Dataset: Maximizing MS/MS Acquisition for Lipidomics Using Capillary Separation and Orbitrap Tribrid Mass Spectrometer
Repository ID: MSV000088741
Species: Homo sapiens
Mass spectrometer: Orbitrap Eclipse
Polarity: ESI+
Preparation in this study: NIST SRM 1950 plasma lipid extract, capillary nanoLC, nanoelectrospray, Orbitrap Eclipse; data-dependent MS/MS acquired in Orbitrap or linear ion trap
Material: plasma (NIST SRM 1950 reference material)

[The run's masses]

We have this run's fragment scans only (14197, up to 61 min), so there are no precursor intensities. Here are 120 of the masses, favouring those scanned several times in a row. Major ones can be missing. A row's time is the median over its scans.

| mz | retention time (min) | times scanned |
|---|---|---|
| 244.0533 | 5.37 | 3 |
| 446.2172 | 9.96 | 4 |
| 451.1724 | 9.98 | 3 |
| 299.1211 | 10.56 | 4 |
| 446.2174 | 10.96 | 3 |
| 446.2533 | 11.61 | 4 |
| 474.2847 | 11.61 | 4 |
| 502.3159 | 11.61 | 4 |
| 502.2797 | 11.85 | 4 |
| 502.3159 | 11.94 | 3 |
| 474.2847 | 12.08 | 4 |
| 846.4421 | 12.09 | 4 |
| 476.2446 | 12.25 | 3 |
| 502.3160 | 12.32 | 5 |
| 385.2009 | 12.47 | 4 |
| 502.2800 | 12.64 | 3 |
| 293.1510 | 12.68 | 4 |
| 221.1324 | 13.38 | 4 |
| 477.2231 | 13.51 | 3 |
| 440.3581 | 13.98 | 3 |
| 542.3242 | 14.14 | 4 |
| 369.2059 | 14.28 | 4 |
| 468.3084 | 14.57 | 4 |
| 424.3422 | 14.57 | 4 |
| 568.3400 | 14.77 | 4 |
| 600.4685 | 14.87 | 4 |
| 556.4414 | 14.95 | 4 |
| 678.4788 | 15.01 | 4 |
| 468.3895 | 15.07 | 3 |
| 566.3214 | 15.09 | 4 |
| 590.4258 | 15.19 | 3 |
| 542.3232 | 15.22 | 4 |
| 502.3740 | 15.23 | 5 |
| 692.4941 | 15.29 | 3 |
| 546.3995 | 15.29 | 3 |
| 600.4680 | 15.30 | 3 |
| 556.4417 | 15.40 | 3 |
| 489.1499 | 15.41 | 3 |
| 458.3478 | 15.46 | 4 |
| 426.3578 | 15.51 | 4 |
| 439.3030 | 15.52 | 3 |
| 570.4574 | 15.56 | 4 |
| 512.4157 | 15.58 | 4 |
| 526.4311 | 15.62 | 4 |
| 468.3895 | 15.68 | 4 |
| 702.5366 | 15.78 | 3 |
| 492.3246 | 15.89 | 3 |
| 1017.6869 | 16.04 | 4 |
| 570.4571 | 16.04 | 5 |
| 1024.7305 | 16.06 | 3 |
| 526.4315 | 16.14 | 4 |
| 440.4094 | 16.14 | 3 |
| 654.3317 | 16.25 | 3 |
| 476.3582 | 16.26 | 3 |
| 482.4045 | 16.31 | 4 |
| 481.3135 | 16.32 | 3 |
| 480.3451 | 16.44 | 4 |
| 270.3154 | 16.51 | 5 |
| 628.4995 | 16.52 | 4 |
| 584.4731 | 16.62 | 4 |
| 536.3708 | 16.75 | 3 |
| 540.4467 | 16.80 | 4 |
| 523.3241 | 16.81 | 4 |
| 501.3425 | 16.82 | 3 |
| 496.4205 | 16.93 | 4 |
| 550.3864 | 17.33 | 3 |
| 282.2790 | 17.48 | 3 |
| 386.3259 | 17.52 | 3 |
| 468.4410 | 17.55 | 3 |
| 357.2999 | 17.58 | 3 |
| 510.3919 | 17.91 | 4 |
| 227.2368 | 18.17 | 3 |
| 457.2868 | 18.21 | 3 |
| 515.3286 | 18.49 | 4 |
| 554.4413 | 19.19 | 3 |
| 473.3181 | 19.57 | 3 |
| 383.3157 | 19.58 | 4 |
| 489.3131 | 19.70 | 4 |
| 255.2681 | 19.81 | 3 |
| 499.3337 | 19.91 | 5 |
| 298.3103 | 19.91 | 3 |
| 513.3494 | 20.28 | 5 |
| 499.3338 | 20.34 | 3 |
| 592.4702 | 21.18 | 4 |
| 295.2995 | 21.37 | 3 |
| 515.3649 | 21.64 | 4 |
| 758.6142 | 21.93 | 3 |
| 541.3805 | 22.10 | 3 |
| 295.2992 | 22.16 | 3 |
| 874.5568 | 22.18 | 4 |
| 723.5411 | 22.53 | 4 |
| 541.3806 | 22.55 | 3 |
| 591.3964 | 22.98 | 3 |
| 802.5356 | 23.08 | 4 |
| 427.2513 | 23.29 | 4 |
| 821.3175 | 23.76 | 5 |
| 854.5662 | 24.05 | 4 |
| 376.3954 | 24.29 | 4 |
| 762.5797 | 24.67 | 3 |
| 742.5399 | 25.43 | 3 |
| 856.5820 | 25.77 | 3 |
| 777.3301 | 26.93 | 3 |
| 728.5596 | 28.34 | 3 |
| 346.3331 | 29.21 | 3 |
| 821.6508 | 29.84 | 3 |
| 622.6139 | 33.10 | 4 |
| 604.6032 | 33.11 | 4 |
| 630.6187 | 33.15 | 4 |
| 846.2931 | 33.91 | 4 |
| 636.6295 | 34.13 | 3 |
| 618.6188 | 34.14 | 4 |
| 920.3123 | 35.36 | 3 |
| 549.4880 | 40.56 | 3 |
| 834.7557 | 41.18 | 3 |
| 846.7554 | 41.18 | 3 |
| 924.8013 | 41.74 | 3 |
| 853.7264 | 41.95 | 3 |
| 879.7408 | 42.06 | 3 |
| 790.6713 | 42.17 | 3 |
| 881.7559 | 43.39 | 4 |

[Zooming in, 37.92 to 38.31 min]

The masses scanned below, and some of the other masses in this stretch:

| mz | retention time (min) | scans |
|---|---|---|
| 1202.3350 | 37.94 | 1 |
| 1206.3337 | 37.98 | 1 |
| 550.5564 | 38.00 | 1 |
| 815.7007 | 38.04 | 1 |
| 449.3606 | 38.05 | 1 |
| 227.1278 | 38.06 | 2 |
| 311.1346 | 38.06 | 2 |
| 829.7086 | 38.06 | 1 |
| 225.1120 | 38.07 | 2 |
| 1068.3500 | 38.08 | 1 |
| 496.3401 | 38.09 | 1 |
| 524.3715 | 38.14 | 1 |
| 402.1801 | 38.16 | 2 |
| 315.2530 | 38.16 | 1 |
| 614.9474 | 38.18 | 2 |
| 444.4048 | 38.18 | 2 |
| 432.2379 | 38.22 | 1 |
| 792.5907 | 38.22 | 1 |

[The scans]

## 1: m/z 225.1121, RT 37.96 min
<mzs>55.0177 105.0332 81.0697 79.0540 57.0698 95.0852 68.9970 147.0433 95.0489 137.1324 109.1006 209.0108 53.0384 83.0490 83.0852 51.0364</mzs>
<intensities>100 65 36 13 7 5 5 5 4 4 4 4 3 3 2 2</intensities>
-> The ion is C12H17O4+.
Peak assignments:
  147.0433 C9H7O2+
  137.1324 C10H17+ loss of C2O4
  109.1006 C8H13+
  105.0332 C7H5O+
  95.0852 C7H11+
  95.0489 C6H7O+
  81.0697 C6H9+
  79.0540 C6H7+
  68.9970 C3HO2+
  57.0698 C4H9+
  55.0177 C3H3O+

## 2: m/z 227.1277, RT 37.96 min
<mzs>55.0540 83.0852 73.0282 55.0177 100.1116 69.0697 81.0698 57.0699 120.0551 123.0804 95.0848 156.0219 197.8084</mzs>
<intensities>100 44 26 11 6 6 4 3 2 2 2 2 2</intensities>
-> C12H19O4+; most likely C12H18O4 as [M+H]+. No structure assigned.
Possible structures for C12H18O4 [M+H]+ (probability):
  1,6-Bis(acryloyloxy)hexane, C=CC(=O)OCCCCCCOC(=O)C=C, p=0.49
  (3-methyl-5-prop-2-enoyloxypentyl) prop-2-enoate, C=CC(=O)OCCC(C)CCOC(=O)C=C, p=0.07
  2-prop-2-enoyloxyhexyl prop-2-enoate, C=CC(=O)OCC(CCCC)OC(=O)C=C, p=0.04
  5-prop-2-enoyloxyhexyl prop-2-enoate, C=CC(=O)OCCCCC(C)OC(=O)C=C, p=0.04
  something else, p=0.36
Peak assignments:
  83.0852 C6H11+
  81.0698 C6H9+
  73.0282 C3H5O2+
  69.0697 C5H9+
  55.0540 C4H7+
  55.0177 C3H3O+

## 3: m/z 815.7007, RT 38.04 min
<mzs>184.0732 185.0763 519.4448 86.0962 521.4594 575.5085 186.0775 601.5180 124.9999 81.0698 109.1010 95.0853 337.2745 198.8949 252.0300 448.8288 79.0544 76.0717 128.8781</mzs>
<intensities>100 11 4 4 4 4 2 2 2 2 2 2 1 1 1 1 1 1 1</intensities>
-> Level 3: SM 42:1;O2 | C47H95N2O6P | [M+H]+. Only the total of carbons and double bonds is known.
Peak assignments:
  184.0732 C5H15NO4P+
  86.0962 C5H12N+

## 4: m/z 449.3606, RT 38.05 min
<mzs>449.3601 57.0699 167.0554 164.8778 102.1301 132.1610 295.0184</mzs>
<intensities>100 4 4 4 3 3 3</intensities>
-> The ion is C26H50NaO4+. This ion alone may not settle the call.

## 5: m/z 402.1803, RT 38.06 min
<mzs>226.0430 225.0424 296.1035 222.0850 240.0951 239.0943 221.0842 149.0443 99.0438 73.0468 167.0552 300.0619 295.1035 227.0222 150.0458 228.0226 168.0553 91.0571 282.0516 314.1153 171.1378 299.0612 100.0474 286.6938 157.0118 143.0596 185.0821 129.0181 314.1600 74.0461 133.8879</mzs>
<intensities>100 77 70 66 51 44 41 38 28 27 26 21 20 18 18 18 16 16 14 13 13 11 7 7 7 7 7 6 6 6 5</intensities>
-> By mass alone: 171.1378 C10H19O2+, 168.0553 C10H6N3+, 149.0443 C5H9O5+, 143.0596 C9H7N2+, 129.0181 C5H5O4+, 99.0438 C5H7O2+.

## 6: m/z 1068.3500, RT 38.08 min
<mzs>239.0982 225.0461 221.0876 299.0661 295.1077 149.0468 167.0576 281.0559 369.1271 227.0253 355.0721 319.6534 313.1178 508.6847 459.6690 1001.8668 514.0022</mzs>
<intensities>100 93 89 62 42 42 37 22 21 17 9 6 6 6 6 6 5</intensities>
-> Likely siloxane background ion.

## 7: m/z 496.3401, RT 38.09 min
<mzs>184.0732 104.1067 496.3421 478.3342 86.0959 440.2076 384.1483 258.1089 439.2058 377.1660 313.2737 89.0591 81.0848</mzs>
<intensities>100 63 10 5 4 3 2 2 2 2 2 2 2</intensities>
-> LPC 16:0, C24H50NO7P, [M+H]+; lysophosphatidylcholine by its class-specific fragments.
Peak assignments:
  496.3421 precursor
  184.0732 C5H15NO4P+
  104.1067 C5H14NO+
  86.0959 C5H12N+

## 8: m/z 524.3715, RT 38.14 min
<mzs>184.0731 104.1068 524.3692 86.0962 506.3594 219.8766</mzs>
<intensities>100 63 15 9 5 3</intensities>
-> lysophosphatidylcholine; LPC 18:0; C26H54NO7P; [M+H]+. Branching and the place of the chain on the backbone are not determined.
Peak assignments:
  524.3692 precursor
  506.3594 C26H53NO6P+ loss of H2O
  184.0731 C5H15NO4P+
  104.1068 C5H14NO+
  86.0962 C5H12N+

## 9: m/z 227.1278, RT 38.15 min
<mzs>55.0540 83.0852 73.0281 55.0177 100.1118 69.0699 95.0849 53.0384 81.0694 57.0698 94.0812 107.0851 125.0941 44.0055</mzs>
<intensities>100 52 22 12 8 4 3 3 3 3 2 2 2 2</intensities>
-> C12H19O4+; most likely C12H18O4 as [M+H]+. No structure assigned.
Possible structures for C12H18O4 [M+H]+ (probability):
  1,6-Bis(acryloyloxy)hexane, C=CC(=O)OCCCCCCOC(=O)C=C, p=0.49
  (3-methyl-5-prop-2-enoyloxypentyl) prop-2-enoate, C=CC(=O)OCCC(C)CCOC(=O)C=C, p=0.07
  2-prop-2-enoyloxyhexyl prop-2-enoate, C=CC(=O)OCC(CCCC)OC(=O)C=C, p=0.04
  5-prop-2-enoyloxyhexyl prop-2-enoate, C=CC(=O)OCCCCC(C)OC(=O)C=C, p=0.04
  something else, p=0.36
Peak assignments:
  83.0852 C6H11+
  73.0281 C3H5O2+
  69.0699 C5H9+
  55.0540 C4H7+
  55.0177 C3H3O+

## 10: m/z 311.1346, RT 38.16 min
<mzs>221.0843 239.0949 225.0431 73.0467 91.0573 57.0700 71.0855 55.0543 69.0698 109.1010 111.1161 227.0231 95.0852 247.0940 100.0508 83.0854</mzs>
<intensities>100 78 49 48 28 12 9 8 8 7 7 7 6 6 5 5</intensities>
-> Likely siloxane background ion.

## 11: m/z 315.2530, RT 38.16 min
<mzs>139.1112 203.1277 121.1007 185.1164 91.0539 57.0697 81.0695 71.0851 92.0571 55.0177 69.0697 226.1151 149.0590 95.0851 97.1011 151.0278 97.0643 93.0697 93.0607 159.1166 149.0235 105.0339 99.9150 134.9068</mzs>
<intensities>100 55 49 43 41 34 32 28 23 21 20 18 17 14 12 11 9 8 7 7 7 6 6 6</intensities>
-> Tentatively Dibutyl sebacate, CCCCOC(=O)CCCCCCCCC(=O)OCCCC or a related isomer (C18H34O4, [M+H]+).
Possible structures for C18H34O4 [M+H]+ (probability):
  Dibutyl sebacate, CCCCOC(=O)CCCCCCCCC(=O)OCCCC, p=0.09
  10-octoxy-10-oxodecanoic acid, CCCCCCCCOC(=O)CCCCCCCCC(=O)O, p=0.05
  10-(2-ethylhexoxy)-10-oxodecanoic acid, CCCCC(CC)COC(=O)CCCCCCCCC(=O)O, p=0.04
  something else, p=0.82
Peak assignments:
  203.1277 C10H19O4+
  185.1164 C10H17O3+
  159.1166 C12H15+
  139.1112 C9H15O+
  121.1007 C9H13+
  105.0339 C7H5O+
  97.1011 C7H13+
  97.0643 C6H9O+
  95.0851 C7H11+
  93.0697 C7H9+
  91.0539 C7H7+
  81.0695 C6H9+
  71.0851 C5H11+
  69.0697 C5H9+
  57.0697 C4H9+
  55.0177 C3H3O+

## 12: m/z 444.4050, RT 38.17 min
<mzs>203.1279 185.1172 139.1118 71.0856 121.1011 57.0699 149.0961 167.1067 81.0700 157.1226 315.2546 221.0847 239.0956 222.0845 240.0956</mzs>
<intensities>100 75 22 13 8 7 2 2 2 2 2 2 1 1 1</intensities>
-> The ion is C26H54NO4+. Class: Fatty Acyls.
Peak assignments:
  203.1279 C10H19O4+
  185.1172 C10H17O3+
  139.1118 C9H15O+
  121.1011 C9H13+
  71.0856 C5H11+
  57.0699 C4H9+

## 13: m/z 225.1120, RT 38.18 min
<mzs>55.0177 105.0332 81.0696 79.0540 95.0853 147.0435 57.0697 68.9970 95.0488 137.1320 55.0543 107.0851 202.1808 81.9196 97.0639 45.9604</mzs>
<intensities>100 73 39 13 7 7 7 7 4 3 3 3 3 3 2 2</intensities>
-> The ion is C12H17O4+.
Peak assignments:
  147.0435 C9H7O2+
  105.0332 C7H5O+
  95.0853 C7H11+
  81.0696 C6H9+
  79.0540 C6H7+
  68.9970 C3HO2+
  57.0697 C4H9+
  55.0177 C3H3O+

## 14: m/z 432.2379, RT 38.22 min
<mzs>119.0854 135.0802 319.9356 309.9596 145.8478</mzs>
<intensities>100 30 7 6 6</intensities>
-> The ion is C24H34NO6+.
Peak assignments:
  135.0802 C9H11O+
  119.0854 C9H11+

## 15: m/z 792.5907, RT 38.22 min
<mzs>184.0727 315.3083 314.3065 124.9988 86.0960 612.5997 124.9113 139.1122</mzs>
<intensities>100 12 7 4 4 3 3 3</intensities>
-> Level 3: PC O-38:6 | C46H82NO7P | [M+H]+. Sum composition; the individual chains are not resolved.
Peak assignments:
  184.0727 C5H15NO4P+
  124.9988 C2H6O4P+

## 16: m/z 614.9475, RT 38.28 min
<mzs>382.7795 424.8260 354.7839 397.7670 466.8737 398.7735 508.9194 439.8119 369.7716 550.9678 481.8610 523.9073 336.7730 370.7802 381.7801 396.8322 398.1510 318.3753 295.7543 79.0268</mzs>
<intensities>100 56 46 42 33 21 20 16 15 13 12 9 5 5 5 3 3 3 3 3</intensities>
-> Likely inorganic or metal-containing ion.

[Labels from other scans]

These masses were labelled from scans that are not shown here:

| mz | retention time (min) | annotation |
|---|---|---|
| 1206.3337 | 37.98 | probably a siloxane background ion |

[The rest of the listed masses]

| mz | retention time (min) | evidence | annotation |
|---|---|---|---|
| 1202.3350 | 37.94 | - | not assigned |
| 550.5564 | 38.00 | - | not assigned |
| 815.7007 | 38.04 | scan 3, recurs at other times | SM 42:1;O2, C47H95N2O6P [M+H]+ (perhaps background, or a peak's tail) |
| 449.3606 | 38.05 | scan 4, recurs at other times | probably C26H50NaO4+ (perhaps background, or a peak's tail) |
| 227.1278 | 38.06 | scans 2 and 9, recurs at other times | probably C12H18O4 [M+H]+ (perhaps background, or a peak's tail) |
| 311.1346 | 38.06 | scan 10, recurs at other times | probably a siloxane background ion (perhaps background, or a peak's tail) |
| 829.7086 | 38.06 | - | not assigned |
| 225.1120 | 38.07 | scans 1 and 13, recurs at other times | C12H17O4+ (perhaps background, or a peak's tail) |
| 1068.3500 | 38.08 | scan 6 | probably a siloxane background ion |
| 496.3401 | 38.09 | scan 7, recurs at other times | LPC 16:0, C24H50NO7P [M+H]+ (perhaps background, or a peak's tail) |
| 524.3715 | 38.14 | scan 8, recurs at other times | LPC 18:0, C26H54NO7P [M+H]+ (perhaps background, or a peak's tail) |
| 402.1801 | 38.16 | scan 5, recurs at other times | not assigned (perhaps background, or a peak's tail) |
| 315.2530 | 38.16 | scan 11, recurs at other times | tentatively Dibutyl sebacate or an isomer, C18H34O4 [M+H]+, usually a lab contaminant (perhaps background, or a peak's tail) |
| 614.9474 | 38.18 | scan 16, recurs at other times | probably an inorganic or metal-containing ion (perhaps background, or a peak's tail) |
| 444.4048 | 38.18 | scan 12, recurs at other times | C26H54NO4+ (perhaps background, or a peak's tail) |
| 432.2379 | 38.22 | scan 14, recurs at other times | C24H34NO6+ (perhaps background, or a peak's tail) |
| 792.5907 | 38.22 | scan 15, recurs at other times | PC O-38:6, C46H82NO7P [M+H]+ (perhaps background, or a peak's tail) |